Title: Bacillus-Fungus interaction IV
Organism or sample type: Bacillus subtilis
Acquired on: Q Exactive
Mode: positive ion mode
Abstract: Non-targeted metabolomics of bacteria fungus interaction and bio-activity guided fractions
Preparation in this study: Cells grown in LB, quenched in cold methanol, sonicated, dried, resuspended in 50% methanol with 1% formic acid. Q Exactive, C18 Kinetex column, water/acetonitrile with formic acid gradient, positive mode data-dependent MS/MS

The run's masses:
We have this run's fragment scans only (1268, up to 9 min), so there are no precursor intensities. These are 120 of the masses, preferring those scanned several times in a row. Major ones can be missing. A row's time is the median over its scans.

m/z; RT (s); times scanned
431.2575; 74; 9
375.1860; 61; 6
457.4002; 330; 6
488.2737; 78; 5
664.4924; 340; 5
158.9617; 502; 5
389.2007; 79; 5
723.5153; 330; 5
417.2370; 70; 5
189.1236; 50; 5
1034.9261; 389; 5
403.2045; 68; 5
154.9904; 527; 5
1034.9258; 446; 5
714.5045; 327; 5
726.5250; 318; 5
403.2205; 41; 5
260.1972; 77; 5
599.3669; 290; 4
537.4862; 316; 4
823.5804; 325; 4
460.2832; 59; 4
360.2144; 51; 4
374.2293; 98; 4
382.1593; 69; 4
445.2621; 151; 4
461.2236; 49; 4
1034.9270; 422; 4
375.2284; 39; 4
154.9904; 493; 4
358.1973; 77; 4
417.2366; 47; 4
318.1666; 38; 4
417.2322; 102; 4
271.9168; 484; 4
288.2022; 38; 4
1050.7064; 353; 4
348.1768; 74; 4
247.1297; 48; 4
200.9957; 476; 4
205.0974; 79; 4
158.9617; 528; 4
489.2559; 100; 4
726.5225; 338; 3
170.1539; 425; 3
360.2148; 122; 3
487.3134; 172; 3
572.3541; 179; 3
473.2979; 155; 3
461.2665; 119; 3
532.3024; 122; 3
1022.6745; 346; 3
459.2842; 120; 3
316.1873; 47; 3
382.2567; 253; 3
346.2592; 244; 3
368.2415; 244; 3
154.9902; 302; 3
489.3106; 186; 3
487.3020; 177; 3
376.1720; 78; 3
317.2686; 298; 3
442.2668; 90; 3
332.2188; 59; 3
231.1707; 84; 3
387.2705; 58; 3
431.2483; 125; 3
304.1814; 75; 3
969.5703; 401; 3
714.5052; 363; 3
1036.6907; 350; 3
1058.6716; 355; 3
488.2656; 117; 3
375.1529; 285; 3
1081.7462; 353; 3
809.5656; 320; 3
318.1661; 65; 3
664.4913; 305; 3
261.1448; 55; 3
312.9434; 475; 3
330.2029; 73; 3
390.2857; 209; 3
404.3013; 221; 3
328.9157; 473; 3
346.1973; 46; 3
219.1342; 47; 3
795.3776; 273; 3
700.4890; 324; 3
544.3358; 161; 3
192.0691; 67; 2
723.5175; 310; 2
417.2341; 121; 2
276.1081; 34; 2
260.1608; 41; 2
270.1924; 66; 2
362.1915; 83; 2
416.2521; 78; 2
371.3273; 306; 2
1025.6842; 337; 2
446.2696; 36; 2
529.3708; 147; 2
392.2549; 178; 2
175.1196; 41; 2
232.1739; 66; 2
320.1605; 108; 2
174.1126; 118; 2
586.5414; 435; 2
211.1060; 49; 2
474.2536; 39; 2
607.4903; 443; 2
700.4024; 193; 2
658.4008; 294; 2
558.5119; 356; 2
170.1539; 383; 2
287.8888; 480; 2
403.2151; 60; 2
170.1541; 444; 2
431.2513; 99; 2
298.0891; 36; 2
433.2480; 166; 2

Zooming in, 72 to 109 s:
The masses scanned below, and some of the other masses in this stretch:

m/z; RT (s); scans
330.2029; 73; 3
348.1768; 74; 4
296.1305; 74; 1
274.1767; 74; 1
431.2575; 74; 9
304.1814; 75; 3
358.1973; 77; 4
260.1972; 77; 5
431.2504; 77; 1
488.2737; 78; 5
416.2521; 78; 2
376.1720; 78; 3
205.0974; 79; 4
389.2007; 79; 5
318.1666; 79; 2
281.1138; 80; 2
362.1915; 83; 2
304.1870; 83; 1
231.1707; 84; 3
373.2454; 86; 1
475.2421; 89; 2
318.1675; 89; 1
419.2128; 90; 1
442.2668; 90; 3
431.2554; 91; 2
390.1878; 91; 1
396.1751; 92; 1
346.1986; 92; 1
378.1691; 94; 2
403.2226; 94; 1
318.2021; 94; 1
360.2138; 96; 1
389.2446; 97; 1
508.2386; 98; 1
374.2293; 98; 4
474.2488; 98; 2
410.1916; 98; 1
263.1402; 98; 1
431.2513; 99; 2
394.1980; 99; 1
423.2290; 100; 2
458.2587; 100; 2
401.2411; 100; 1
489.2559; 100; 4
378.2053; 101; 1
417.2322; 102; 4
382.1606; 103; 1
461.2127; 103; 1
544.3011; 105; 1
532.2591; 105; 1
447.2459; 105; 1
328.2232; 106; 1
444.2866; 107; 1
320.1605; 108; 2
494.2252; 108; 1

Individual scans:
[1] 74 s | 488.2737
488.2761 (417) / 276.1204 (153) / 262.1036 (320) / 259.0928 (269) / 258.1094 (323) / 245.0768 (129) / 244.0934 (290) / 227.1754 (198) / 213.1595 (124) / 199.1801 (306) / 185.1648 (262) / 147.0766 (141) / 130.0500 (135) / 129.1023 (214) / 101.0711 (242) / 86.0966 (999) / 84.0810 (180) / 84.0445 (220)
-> Ion C21H38N5O8+, likely [M+H]+ of C21H37N5O8; structure open. This scan alone may not settle the call.
Peak assignments:
  84.0445: C4H6NO+
  84.0810: C5H10N+
  86.0966: C5H12N+
  101.0711: C4H9N2O+
  129.1023: C6H13N2O+
  130.0500: C5H8NO3+
  147.0766: C5H11N2O3+
  185.1648: C10H21N2O+
  199.1801: C11H23N2O+
  213.1595: C11H21N2O2+
  227.1754: C12H23N2O2+
  244.0934: C9H14N3O5+
  245.0768: C9H13N2O6+
  258.1094: C10H16N3O5+
  259.0928: C10H15N2O6+
  262.1036: C9H16N3O6+
  488.2761: C21H38N5O8+ precursor

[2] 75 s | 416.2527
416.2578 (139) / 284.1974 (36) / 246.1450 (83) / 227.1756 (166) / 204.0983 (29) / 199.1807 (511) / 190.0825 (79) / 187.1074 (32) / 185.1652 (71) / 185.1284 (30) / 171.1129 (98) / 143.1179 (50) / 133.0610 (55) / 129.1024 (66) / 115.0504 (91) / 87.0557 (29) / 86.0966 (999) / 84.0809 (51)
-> By mass alone: 129.1024 C6H13N2O+, 115.0504 C4H7N2O2+, 86.0966 C5H12N+, 84.0809 C5H10N+. Commonly read as 86.0966 (leucine or isoleucine immonium), though other structures fit.

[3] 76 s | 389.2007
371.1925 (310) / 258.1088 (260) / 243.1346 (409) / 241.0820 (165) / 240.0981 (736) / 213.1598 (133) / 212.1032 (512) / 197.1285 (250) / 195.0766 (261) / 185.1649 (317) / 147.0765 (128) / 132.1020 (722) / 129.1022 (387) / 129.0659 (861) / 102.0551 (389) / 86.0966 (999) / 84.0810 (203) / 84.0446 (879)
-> By mass alone: 147.0765 C5H11N2O3+, 132.1020 C6H14NO2+, 129.0659 C5H9N2O2+, 102.0551 C4H8NO2+, 86.0966 C5H12N+, 84.0810 C5H10N+, 84.0446 C4H6NO+. Commonly read as 86.0966 (leucine or isoleucine immonium), 84.0810 (lysine or pipecolate immonium), 84.0446 (glutamate or glutamine fragment), though other structures fit. Formula candidates: C14H30N4NaO7+, score 0.14.

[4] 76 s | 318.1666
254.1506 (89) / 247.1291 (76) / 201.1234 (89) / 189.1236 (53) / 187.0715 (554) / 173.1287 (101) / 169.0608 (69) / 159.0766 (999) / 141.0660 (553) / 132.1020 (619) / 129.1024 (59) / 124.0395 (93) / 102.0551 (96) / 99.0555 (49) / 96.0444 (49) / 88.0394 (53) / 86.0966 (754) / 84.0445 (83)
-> [M+H]+ of C13H23N3O6; a weak lead is Gly-Glu-Leu, CC(C)CC(NC(=O)C(CCC(=O)O)NC(=O)CN)C(=O)O or something close to it.
Peak assignments:
  84.0445: C4H6NO+
  86.0966: C5H12N+
  88.0394: C3H6NO2+
  96.0444: C5H6NO+
  99.0555: C4H7N2O+
  102.0551: C4H8NO2+
  124.0395: C6H6NO2+
  129.1024: C6H13N2O+
  132.1020: C6H14NO2+
  141.0660: C6H9N2O2+
  159.0766: C6H11N2O3+
  169.0608: C7H9N2O3+
  173.1287: C8H17N2O2+
  187.0715: C7H11N2O4+
  189.1236: C8H17N2O3+
  201.1234: C9H17N2O3+
  247.1291: C10H19N2O5+
  254.1506: C12H20N3O3+
Candidates for C13H23N3O6 [M+H]+, with the chance of each:
  Gly-Glu-Leu, CC(C)CC(NC(=O)C(CCC(=O)O)NC(=O)CN)C(=O)O, p=33%
  Gly-Glu-Ile, CCC(C)C(NC(=O)C(CCC(=O)O)NC(=O)CN)C(=O)O, p=9%
  not listed, p=58%

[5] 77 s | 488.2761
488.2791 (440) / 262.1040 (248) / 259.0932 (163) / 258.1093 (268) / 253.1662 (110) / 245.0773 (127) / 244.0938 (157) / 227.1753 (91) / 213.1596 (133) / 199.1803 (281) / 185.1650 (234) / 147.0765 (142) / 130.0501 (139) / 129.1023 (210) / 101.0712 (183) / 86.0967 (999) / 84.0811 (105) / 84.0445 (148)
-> By mass alone: 147.0765 C5H11N2O3+, 130.0501 C5H8NO3+, 129.1023 C6H13N2O+, 101.0712 C4H9N2O+, 86.0967 C5H12N+, 84.0811 C5H10N+, 84.0445 C4H6NO+. Commonly read as 86.0967 (leucine or isoleucine immonium), though other structures fit. Formula candidates: C26H38N3O6+, score 0.22.

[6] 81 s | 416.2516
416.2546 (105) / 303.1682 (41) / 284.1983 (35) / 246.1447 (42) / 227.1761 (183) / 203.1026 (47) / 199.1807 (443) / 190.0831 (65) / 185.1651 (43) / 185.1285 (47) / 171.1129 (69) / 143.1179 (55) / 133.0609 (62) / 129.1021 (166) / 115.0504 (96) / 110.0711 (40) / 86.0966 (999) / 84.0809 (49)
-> By mass alone: 143.1179 C7H15N2O+, 115.0504 C4H7N2O2+, 86.0966 C5H12N+. Commonly read as 86.0966 (leucine or isoleucine immonium), though other structures fit.

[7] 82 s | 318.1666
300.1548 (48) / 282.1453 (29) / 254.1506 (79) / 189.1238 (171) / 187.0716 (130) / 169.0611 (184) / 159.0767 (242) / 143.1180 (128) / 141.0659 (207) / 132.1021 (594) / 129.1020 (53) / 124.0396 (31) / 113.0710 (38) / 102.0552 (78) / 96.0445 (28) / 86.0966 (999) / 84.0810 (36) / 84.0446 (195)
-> Ion C13H24N3O6+, likely [M+H]+ of C13H23N3O6; structure open. Likely class: Carboxylic acids and derivatives.
Peak assignments:
  84.0446: C4H6NO+
  86.0966: C5H12N+
  102.0552: C4H8NO2+
  129.1020: C6H13N2O+
  132.1021: C6H14NO2+
  141.0659: C6H9N2O2+
  143.1180: C7H15N2O+
  159.0767: C6H11N2O3+
  169.0611: C7H9N2O3+
  187.0716: C7H11N2O4+
  189.1238: C8H17N2O3+
  254.1506: C12H20N3O3+
  300.1548: C13H22N3O5+
Candidates for C13H23N3O6 [M+H]+, with the chance of each:
  Glu-Gly-Leu, CC(C)CC(NC(=O)CNC(=O)C(N)CCC(=O)O)C(=O)O, p=16%
  Glu-Gly-Ile, CCC(C)C(NC(=O)CNC(=O)C(N)CCC(=O)O)C(=O)O, p=8%
  not listed, p=76%

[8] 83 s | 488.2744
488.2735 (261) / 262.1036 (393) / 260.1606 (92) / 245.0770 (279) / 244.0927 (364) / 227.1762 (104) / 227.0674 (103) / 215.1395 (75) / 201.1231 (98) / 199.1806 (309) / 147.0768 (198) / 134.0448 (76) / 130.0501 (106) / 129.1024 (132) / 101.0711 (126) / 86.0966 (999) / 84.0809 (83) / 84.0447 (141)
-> Ion C21H38N5O8+, likely [M+H]+ of C21H37N5O8; structure open.
Peak assignments:
  84.0447: C4H6NO+
  84.0809: C5H10N+
  86.0966: C5H12N+
  101.0711: C4H9N2O+
  129.1024: C6H13N2O+
  130.0501: C5H8NO3+
  134.0448: C4H8NO4+
  147.0768: C5H11N2O3+
  199.1806: C11H23N2O+
  201.1231: C9H17N2O3+
  215.1395: C10H19N2O3+
  227.0674: C9H11N2O5+
  227.1762: C12H23N2O2+
  244.0927: C9H14N3O5+
  245.0770: C9H13N2O6+
  260.1606: C11H22N3O4+
  262.1036: C9H16N3O6+
  488.2735: C21H38N5O8+ precursor

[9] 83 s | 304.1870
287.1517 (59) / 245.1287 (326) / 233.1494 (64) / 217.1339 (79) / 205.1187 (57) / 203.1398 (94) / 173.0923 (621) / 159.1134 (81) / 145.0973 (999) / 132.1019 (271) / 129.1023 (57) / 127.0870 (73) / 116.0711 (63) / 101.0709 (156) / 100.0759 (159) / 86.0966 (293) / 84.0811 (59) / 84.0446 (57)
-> Ion C13H26N3O5+, likely [M+H]+ of C13H25N3O5; structure open.
Peak assignments:
  84.0446: C4H6NO+
  84.0811: C5H10N+
  86.0966: C5H12N+
  100.0759: C5H10NO+
  101.0709: C4H9N2O+
  116.0711: C5H10NO2+
  127.0870: C6H11N2O+
  129.1023: C6H13N2O+
  132.1019: C6H14NO2+
  145.0973: C6H13N2O2+
  159.1134: C7H15N2O2+
  173.0923: C7H13N2O3+
  203.1398: C9H19N2O3+
  205.1187: C8H17N2O4+
  233.1494: C10H21N2O4+
Candidates for C13H25N3O5 [M+H]+, with the chance of each:
  Ala-Thr-Leu, CC(C)CC(NC(=O)C(NC(=O)C(C)N)C(C)O)C(=O)O, p=10%
  Thr-Ala-Leu, CC(C)CC(NC(=O)C(C)NC(=O)C(N)C(C)O)C(=O)O, p=6%
  Ala-Thr-Ile, CCC(C)C(NC(=O)C(NC(=O)C(C)N)C(C)O)C(=O)O, p=4%
  not listed, p=80%

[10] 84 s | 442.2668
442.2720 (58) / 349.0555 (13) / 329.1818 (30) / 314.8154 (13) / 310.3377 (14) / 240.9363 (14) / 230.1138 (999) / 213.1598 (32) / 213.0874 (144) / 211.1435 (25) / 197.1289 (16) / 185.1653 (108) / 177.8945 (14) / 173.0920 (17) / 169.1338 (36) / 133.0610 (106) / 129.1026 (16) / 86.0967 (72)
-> Ion C20H36N5O6+, likely [M+H]+ of C20H35N5O6; structure open.
Peak assignments:
  86.0967: C5H12N+
  133.0610: C4H9N2O3+
  185.1653: C10H21N2O+
  213.0874: C9H13N2O4+
  230.1138: C9H16N3O4+
Candidates for C20H35N5O6 [M+H]+, with the chance of each:
  CCC(C)C(N)C(=O)NC(C(=O)N1CCCC1C(=O)NC(CC(N)=O)C(=O)O)C(C)C (in silico), p=10%
  CC(C)CC(N)C(=O)NC(C(=O)N1CCCC1C(=O)NC(CC(N)=O)C(=O)O)C(C)C (in silico), p=7%
  not listed, p=83%

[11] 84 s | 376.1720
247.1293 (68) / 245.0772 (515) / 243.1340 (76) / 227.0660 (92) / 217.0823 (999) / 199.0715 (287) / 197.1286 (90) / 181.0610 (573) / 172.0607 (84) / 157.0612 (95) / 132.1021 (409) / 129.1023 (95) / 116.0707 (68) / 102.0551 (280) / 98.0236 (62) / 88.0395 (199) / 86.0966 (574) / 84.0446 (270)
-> Ion C15H26N3O8+, likely [M+H]+ of C15H25N3O8; structure open. Likely class: Polypeptides.
Peak assignments:
  84.0446: C4H6NO+
  86.0966: C5H12N+
  88.0395: C3H6NO2+
  98.0236: C4H4NO2+
  102.0551: C4H8NO2+
  116.0707: C5H10NO2+
  129.1023: C6H13N2O+
  132.1021: C6H14NO2+
  157.0612: C6H9N2O3+
  172.0607: C7H10NO4+
  181.0610: C8H9N2O3+
  197.1286: C10H17N2O2+
  199.0715: C8H11N2O4+
  217.0823: C8H13N2O5+
  227.0660: C9H11N2O5+
  243.1340: C11H19N2O4+
  245.0772: C9H13N2O6+
  247.1293: C10H19N2O5+
Candidates for C15H25N3O8 [M+H]+, with the chance of each:
  Asp-Glu-Leu, CC(C)CC(NC(=O)C(CCC(=O)O)NC(=O)C(N)CC(=O)O)C(=O)O, p=10%
  Asp-Glu-Ile, CCC(C)C(NC(=O)C(CCC(=O)O)NC(=O)C(N)CC(=O)O)C(=O)O, p=7%
  Glu-Asp-Ile, CCC(C)C(NC(=O)C(CC(=O)O)NC(=O)C(N)CCC(=O)O)C(=O)O, p=4%
  not listed, p=79%

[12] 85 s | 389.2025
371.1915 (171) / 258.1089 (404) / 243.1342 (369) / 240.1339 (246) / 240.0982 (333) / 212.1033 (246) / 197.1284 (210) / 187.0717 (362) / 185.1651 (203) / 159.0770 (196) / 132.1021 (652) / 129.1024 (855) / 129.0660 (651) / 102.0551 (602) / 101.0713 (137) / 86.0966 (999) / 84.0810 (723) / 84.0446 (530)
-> Ion C16H29N4O7+, likely [M+H]+ of C16H28N4O7; structure open.
Peak assignments:
  84.0446: C4H6NO+
  84.0810: C5H10N+
  86.0966: C5H12N+
  101.0713: C4H9N2O+
  102.0551: C4H8NO2+
  129.0660: C5H9N2O2+
  129.1024: C6H13N2O+
  132.1021: C6H14NO2+
  159.0770: C6H11N2O3+
  185.1651: C10H21N2O+
  187.0717: C7H11N2O4+
  197.1284: C10H17N2O2+
  212.1033: C9H14N3O3+
  240.0982: C10H14N3O4+
  240.1339: C11H18N3O3+
  243.1342: C11H19N2O4+
  258.1089: C10H16N3O5+
  371.1915: C16H27N4O6+
Candidates for C16H28N4O7 [M+H]+, with the chance of each:
  Gln-Glu-Ile, CCC(C)C(NC(=O)C(CCC(=O)O)NC(=O)C(N)CCC(N)=O)C(=O)O, p=6%
  Glu-Gln-Ile, CCC(C)C(NC(=O)C(CCC(N)=O)NC(=O)C(N)CCC(=O)O)C(=O)O, p=4%
  not listed, p=90%

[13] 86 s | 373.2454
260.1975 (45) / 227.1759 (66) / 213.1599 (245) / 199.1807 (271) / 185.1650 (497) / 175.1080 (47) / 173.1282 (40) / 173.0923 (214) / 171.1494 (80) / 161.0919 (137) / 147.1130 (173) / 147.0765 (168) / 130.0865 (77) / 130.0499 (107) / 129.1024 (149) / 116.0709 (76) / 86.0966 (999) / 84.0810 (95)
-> Ion C17H33N4O5+, likely [M+H]+ of C17H32N4O5; structure open.
Peak assignments:
  84.0810: C5H10N+
  86.0966: C5H12N+
  116.0709: C5H10NO2+
  129.1024: C6H13N2O+
  130.0499: C5H8NO3+
  130.0865: C6H12NO2+
  147.0765: C5H11N2O3+
  147.1130: C6H15N2O2+
  161.0919: C6H13N2O3+
  171.1494: C9H19N2O+
  173.0923: C7H13N2O3+
  173.1282: C8H17N2O2+
  175.1080: C7H15N2O3+
  185.1650: C10H21N2O+
  199.1807: C11H23N2O+
  213.1599: C11H21N2O2+
  227.1759: C12H23N2O2+
  260.1975: C12H26N3O3+
Candidates for C17H32N4O5 [M+H]+, with the chance of each:
  CCC(C)C(NC(=O)C(N)C(C)C)C(=O)NC(C)C(=O)NC(C)C(=O)O (in silico), p=15%
  not listed, p=85%

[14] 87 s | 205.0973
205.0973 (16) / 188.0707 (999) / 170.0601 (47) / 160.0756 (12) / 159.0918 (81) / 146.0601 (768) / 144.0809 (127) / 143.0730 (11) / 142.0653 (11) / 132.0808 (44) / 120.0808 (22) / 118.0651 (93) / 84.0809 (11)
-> Tryptophan, C11H12N2O2, [M+H]+, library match (level 2). SMILES NC(Cc1c[nH]c2ccccc12)C(=O)O Alternative with the same formula: O=C(O)CNCc1c[nH]c2ccccc12.
Peak assignments:
  118.0651: C8H8N+
  132.0808: C9H10N+
  142.0653: C10H8N+
  144.0809: C10H10N+
  146.0601: C9H8NO+
  159.0918: C10H11N2+
  160.0756: C10H10NO+
  170.0601: C11H8NO+
  188.0707: C11H10NO2+
  205.0973: C11H13N2O2+ precursor

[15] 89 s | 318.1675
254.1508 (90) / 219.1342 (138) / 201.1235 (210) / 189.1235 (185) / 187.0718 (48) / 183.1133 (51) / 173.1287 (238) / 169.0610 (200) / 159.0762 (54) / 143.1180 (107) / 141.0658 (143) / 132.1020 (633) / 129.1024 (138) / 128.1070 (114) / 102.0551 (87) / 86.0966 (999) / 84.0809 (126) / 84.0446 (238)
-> Ion C13H24N3O6+, likely [M+H]+ of C13H23N3O6; structure open.
Peak assignments:
  84.0446: C4H6NO+
  84.0809: C5H10N+
  86.0966: C5H12N+
  102.0551: C4H8NO2+
  128.1070: C7H14NO+
  129.1024: C6H13N2O+
  132.1020: C6H14NO2+
  141.0658: C6H9N2O2+
  143.1180: C7H15N2O+
  159.0762: C6H11N2O3+
  169.0610: C7H9N2O3+
  173.1287: C8H17N2O2+
  183.1133: C9H15N2O2+
  187.0718: C7H11N2O4+
  189.1235: C8H17N2O3+
  201.1235: C9H17N2O3+
  219.1342: C9H19N2O4+
  254.1508: C12H20N3O3+

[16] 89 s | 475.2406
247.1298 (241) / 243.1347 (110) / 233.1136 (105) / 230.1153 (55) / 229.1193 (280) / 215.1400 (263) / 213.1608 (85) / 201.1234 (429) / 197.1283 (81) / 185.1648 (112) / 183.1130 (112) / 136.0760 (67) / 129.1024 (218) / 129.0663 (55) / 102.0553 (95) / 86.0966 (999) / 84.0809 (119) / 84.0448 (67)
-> Ion C20H35N4O9+, likely [M+H]+ of C20H34N4O9; structure open.
Peak assignments:
  84.0448: C4H6NO+
  84.0809: C5H10N+
  86.0966: C5H12N+
  102.0553: C4H8NO2+
  129.0663: C5H9N2O2+
  129.1024: C6H13N2O+
  136.0760: C8H10NO+
  183.1130: C9H15N2O2+
  185.1648: C10H21N2O+
  197.1283: C10H17N2O2+
  201.1234: C9H17N2O3+
  213.1608: C11H21N2O2+
  215.1400: C10H19N2O3+
  229.1193: C10H17N2O4+
  233.1136: C9H17N2O5+
  243.1347: C11H19N2O4+
  247.1298: C10H19N2O5+

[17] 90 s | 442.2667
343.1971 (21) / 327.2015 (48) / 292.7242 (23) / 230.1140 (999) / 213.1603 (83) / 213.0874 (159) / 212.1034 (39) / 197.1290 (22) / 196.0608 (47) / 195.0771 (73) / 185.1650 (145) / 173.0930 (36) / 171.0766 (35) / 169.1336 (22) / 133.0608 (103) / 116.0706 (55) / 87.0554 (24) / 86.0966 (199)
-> Ion C20H36N5O6+, likely [M+H]+ of C20H35N5O6; structure open.
Peak assignments:
  86.0966: C5H12N+
  116.0706: C5H10NO2+
  133.0608: C4H9N2O3+
  185.1650: C10H21N2O+
  195.0771: C9H11N2O3+
  196.0608: C9H10NO4+
  213.0874: C9H13N2O4+
  213.1603: C11H21N2O2+
  230.1140: C9H16N3O4+
  327.2015: C15H27N4O4+
Candidates for C20H35N5O6 [M+H]+, with the chance of each:
  CCC(C)C(N)C(=O)NC(C(=O)N1CCCC1C(=O)NC(CC(N)=O)C(=O)O)C(C)C (in silico), p=10%
  CC(C)CC(N)C(=O)NC(C(=O)N1CCCC1C(=O)NC(CC(N)=O)C(=O)O)C(C)C (in silico), p=7%
  not listed, p=83%

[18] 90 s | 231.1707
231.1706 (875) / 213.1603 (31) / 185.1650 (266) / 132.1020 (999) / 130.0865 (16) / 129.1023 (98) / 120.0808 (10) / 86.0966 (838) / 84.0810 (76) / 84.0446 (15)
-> Ion C11H23N2O3+, likely [M+H]+ of C11H22N2O3; structure open.
Peak assignments:
  84.0810: C5H10N+
  86.0966: C5H12N+
  129.1023: C6H13N2O+
  132.1020: C6H14NO2+
  185.1650: C10H21N2O+
  231.1706: C11H23N2O3+ precursor
Candidates for C11H22N2O3 [M+H]+, with the chance of each:
  Valylleucine, CC(C)CC(NC(=O)C(N)C(C)C)C(=O)O, p=25%
  ValylIsoleucine, CCC(C)C(NC(=O)C(N)C(C)C)C(=O)O, p=11%
  Leucylvaline, CC(C)CC(N)C(=O)NC(C(=O)O)C(C)C, p=4%
  not listed, p=60%

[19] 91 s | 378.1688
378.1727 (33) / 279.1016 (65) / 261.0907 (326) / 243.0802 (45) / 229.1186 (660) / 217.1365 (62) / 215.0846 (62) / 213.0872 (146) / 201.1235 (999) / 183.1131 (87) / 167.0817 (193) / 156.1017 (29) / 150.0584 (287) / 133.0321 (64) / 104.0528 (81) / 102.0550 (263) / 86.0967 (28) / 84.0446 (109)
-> Ion C15H28N3O6S+, likely [M+H]+ of C15H27N3O6S; structure open.
Peak assignments:
  84.0446: C4H6NO+
  102.0550: C4H8NO2+
  104.0528: C4H10NS+
  133.0321: C5H9O2S+
  150.0584: C5H12NO2S+
  167.0817: C8H11N2O2+
  183.1131: C9H15N2O2+
  201.1235: C9H17N2O3+
  213.0872: C9H13N2O4+
  215.0846: C9H15N2O2S+
  217.1365: C10H21N2OS+
  229.1186: C10H17N2O4+
  243.0802: C10H15N2O3S+
  261.0907: C10H17N2O4S+
  279.1016: C10H19N2O5S+
  378.1727: C15H28N3O6S+ precursor
Candidates for C15H27N3O6S [M+H]+, with the chance of each:
  Val-Glu-Met, CSCCC(NC(=O)C(CCC(=O)O)NC(=O)C(N)C(C)C)C(=O)O, p=44%
  Glu-Val-Met, CSCCC(NC(=O)C(NC(=O)C(N)CCC(=O)O)C(C)C)C(=O)O, p=3%
  not listed, p=53%

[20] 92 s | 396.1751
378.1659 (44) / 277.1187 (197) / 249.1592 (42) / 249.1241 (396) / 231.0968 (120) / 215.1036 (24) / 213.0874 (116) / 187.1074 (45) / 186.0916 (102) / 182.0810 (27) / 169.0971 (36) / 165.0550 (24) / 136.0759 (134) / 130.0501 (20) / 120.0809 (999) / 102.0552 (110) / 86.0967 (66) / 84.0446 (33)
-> [M+H]+ of C18H25N3O7; a weak lead is Phe-Glu-Thr, CC(O)C(NC(=O)C(CCC(=O)O)NC(=O)C(N)Cc1ccccc1)C(=O)O or something close to it.
Peak assignments:
  86.0967: C5H12N+
  102.0552: C4H8NO2+
  120.0809: C8H10N+
  136.0759: C8H10NO+
  186.0916: C12H12NO+
  187.1074: C8H15N2O3+
  213.0874: C9H13N2O4+
  231.0968: C9H15N2O5+
  249.1241: C13H17N2O3+
  249.1592: C14H21N2O2+
  277.1187: C14H17N2O4+
  378.1659: C18H24N3O6+
Candidates for C18H25N3O7 [M+H]+, with the chance of each:
  Phe-Glu-Thr, CC(O)C(NC(=O)C(CCC(=O)O)NC(=O)C(N)Cc1ccccc1)C(=O)O, p=40%
  Glu-Phe-Thr, CC(O)C(NC(=O)C(Cc1ccccc1)NC(=O)C(N)CCC(=O)O)C(=O)O, p=20%
  not listed, p=40%

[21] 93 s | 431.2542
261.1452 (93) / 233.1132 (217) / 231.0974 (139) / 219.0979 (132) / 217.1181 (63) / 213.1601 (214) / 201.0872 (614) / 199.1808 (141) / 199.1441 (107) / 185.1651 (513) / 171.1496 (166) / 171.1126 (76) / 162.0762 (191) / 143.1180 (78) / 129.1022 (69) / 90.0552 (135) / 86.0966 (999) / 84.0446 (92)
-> By mass alone: 171.1496 C9H19N2O+, 143.1180 C7H15N2O+, 90.0552 C3H8NO2+, 86.0966 C5H12N+, 84.0446 C4H6NO+. Commonly read as 86.0966 (leucine or isoleucine immonium), though other structures fit. Formula candidates: C24H35N2O5+, score 0.49.

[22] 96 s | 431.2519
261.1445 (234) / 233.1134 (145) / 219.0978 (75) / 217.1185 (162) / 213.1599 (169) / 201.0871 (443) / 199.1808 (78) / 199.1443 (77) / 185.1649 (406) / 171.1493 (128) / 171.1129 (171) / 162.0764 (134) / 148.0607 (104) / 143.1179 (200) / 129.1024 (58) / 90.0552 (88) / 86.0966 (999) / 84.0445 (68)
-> Ion C19H35N4O7+, likely [M+H]+ of C19H34N4O7; structure open. This scan alone may not settle the call.
Peak assignments:
  84.0445: C4H6NO+
  86.0966: C5H12N+
  90.0552: C3H8NO2+
  129.1024: C6H13N2O+
  143.1179: C7H15N2O+
  148.0607: C5H10NO4+
  162.0764: C6H12NO4+
  171.1129: C8H15N2O2+
  171.1493: C9H19N2O+
  185.1649: C10H21N2O+
  199.1443: C10H19N2O2+
  199.1808: C11H23N2O+
  201.0871: C8H13N2O4+
  213.1599: C11H21N2O2+
  217.1185: C9H17N2O4+
  219.0978: C8H15N2O5+
  233.1134: C9H17N2O5+
  261.1445: C11H21N2O5+

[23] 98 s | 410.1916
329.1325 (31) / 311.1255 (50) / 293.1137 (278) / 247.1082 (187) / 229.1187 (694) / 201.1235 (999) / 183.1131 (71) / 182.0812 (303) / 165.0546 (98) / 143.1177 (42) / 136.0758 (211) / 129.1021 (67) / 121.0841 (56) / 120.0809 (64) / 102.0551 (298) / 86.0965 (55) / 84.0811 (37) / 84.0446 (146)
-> Ion C19H28N3O7+, likely [M+H]+ of C19H27N3O7; structure open.
Peak assignments:
  84.0446: C4H6NO+
  86.0965: C5H12N+
  102.0551: C4H8NO2+
  120.0809: C8H10N+
  129.1021: C6H13N2O+
  136.0758: C8H10NO+
  143.1177: C7H15N2O+
  165.0546: C9H9O3+
  182.0812: C9H12NO3+
  183.1131: C9H15N2O2+
  201.1235: C9H17N2O3+
  229.1187: C10H17N2O4+
  247.1082: C13H15N2O3+
  293.1137: C14H17N2O5+
  311.1255: C14H19N2O6+
Candidates for C19H27N3O7 [M+H]+, with the chance of each:
  Val-Glu-Tyr, CC(C)C(N)C(=O)NC(CCC(=O)O)C(=O)NC(Cc1ccc(O)cc1)C(=O)O, p=27%
  Glu-Val-Tyr, CC(C)C(NC(=O)C(N)CCC(=O)O)C(=O)NC(Cc1ccc(O)cc1)C(=O)O, p=7%
  not listed, p=66%

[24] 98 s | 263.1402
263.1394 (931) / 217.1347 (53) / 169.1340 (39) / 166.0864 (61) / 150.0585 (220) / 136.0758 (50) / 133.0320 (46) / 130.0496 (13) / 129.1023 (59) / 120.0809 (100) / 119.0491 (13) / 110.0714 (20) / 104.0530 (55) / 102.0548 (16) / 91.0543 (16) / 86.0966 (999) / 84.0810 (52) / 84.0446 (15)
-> Ion formula C14H19N2O3+; adduct and structure open. Possibly formed in the source.
Peak assignments:
  84.0810: C5H10N+
  86.0966: C5H12N+
  120.0809: C8H10N+
  129.1023: C6H13N2O+
  136.0758: C8H10NO+
  166.0864: C9H12NO2+
  217.1347: C13H17N2O+
  263.1394: C14H19N2O3+ precursor

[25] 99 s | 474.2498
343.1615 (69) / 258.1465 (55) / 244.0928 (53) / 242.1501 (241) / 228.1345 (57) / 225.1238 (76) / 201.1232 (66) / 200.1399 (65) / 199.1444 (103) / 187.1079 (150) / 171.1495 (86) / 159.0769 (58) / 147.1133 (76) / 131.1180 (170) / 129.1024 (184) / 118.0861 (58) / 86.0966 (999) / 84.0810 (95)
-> By mass alone: 171.1495 C9H19N2O+, 159.0769 C6H11N2O3+, 147.1133 C6H15N2O2+, 131.1180 C6H15N2O+, 129.1024 C6H13N2O+, 118.0861 C5H12NO2+, 86.0966 C5H12N+, 84.0810 C5H10N+. Commonly read as 86.0966 (leucine or isoleucine immonium), though other structures fit.

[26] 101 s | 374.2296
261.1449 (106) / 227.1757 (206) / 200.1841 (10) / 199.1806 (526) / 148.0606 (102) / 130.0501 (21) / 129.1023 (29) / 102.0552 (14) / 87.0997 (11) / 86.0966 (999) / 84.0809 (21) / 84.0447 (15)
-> [M+H]+ of C17H31N3O6; a weak lead is Ile-Ile-Glu, CCC(C)C(N)C(=O)NC(C(=O)NC(CCC(=O)O)C(=O)O)C(C)CC or something close to it.
Peak assignments:
  86.0966: C5H12N+
  148.0606: C5H10NO4+
  199.1806: C11H23N2O+
  227.1757: C12H23N2O2+
  261.1449: C11H21N2O5+
Candidates for C17H31N3O6 [M+H]+, with the chance of each:
  Ile-Ile-Glu, CCC(C)C(N)C(=O)NC(C(=O)NC(CCC(=O)O)C(=O)O)C(C)CC, p=17%
  Leu-Leu-Glu, CC(C)CC(N)C(=O)NC(CC(C)C)C(=O)NC(CCC(=O)O)C(=O)O, p=10%
  Ile-Leu-Glu, CCC(C)C(N)C(=O)NC(CC(C)C)C(=O)NC(CCC(=O)O)C(=O)O, p=7%
  Leu-Ile-Glu, CCC(C)C(NC(=O)C(N)CC(C)C)C(=O)NC(CCC(=O)O)C(=O)O, p=5%
  not listed, p=61%

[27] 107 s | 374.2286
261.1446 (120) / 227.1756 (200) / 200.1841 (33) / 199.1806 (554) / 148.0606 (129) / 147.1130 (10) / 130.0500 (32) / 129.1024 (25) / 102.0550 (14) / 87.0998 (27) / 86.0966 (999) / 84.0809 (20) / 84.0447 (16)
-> [M+H]+ of C17H31N3O6; a weak lead is Ile-Ile-Glu, CCC(C)C(N)C(=O)NC(C(=O)NC(CCC(=O)O)C(=O)O)C(C)CC or something close to it.
Peak assignments:
  86.0966: C5H12N+
  148.0606: C5H10NO4+
  199.1806: C11H23N2O+
  227.1756: C12H23N2O2+
  261.1446: C11H21N2O5+
Candidates for C17H31N3O6 [M+H]+, with the chance of each:
  Ile-Ile-Glu, CCC(C)C(N)C(=O)NC(C(=O)NC(CCC(=O)O)C(=O)O)C(C)CC, p=17%
  Leu-Leu-Glu, CC(C)CC(N)C(=O)NC(CC(C)C)C(=O)NC(CCC(=O)O)C(=O)O, p=10%
  Ile-Leu-Glu, CCC(C)C(N)C(=O)NC(CC(C)C)C(=O)NC(CCC(=O)O)C(=O)O, p=7%
  Leu-Ile-Glu, CCC(C)C(NC(=O)C(N)CC(C)C)C(=O)NC(CCC(=O)O)C(=O)O, p=5%
  not listed, p=61%

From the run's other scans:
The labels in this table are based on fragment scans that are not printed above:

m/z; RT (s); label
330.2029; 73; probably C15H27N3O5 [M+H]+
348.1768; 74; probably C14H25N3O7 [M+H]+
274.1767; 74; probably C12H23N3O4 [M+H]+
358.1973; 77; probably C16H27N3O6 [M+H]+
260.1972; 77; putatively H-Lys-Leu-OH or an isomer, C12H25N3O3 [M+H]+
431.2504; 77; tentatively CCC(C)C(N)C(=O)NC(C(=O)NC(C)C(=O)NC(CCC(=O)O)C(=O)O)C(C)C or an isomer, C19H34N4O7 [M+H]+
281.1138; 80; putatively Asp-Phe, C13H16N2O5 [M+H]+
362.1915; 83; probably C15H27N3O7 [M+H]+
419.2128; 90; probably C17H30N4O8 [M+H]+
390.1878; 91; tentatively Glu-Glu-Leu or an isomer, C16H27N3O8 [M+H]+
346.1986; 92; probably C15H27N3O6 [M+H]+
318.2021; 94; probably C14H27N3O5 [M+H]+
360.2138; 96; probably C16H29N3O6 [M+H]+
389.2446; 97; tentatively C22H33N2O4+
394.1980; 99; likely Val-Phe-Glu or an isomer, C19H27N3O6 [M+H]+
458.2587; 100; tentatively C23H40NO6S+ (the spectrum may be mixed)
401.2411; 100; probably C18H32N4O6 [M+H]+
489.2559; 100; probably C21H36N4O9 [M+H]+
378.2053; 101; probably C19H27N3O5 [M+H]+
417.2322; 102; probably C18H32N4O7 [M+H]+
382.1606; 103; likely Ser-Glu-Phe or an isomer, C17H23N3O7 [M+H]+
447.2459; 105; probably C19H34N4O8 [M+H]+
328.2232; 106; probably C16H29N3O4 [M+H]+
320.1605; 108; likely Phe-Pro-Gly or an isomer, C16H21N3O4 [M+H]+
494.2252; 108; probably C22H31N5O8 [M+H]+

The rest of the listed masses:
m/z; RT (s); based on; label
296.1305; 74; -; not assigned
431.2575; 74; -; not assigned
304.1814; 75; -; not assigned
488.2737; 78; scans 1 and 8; probably C21H37N5O8 [M+H]+
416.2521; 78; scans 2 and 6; not assigned
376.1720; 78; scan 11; probably C15H25N3O8 [M+H]+
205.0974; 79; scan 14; putatively Tryptophan or an isomer, C11H12N2O2 [M+H]+
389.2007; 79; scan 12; probably C16H28N4O7 [M+H]+
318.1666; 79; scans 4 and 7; tentatively Gly-Glu-Leu or an isomer, C13H23N3O6 [M+H]+
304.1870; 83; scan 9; probably C13H25N3O5 [M+H]+
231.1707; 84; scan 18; probably C11H22N2O3 [M+H]+
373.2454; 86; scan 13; probably C17H32N4O5 [M+H]+
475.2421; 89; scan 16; probably C20H34N4O9 [M+H]+
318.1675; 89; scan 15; probably C13H23N3O6 [M+H]+
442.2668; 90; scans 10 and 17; probably C20H35N5O6 [M+H]+
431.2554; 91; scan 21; not assigned
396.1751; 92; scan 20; tentatively Phe-Glu-Thr or an isomer, C18H25N3O7 [M+H]+
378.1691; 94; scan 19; probably C15H27N3O6S [M+H]+
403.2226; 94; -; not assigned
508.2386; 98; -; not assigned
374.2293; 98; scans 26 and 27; tentatively Ile-Ile-Glu or an isomer, C17H31N3O6 [M+H]+
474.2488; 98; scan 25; not assigned
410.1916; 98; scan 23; probably C19H27N3O7 [M+H]+
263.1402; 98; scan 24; probably C14H19N2O3+
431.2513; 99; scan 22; probably C19H34N4O7 [M+H]+
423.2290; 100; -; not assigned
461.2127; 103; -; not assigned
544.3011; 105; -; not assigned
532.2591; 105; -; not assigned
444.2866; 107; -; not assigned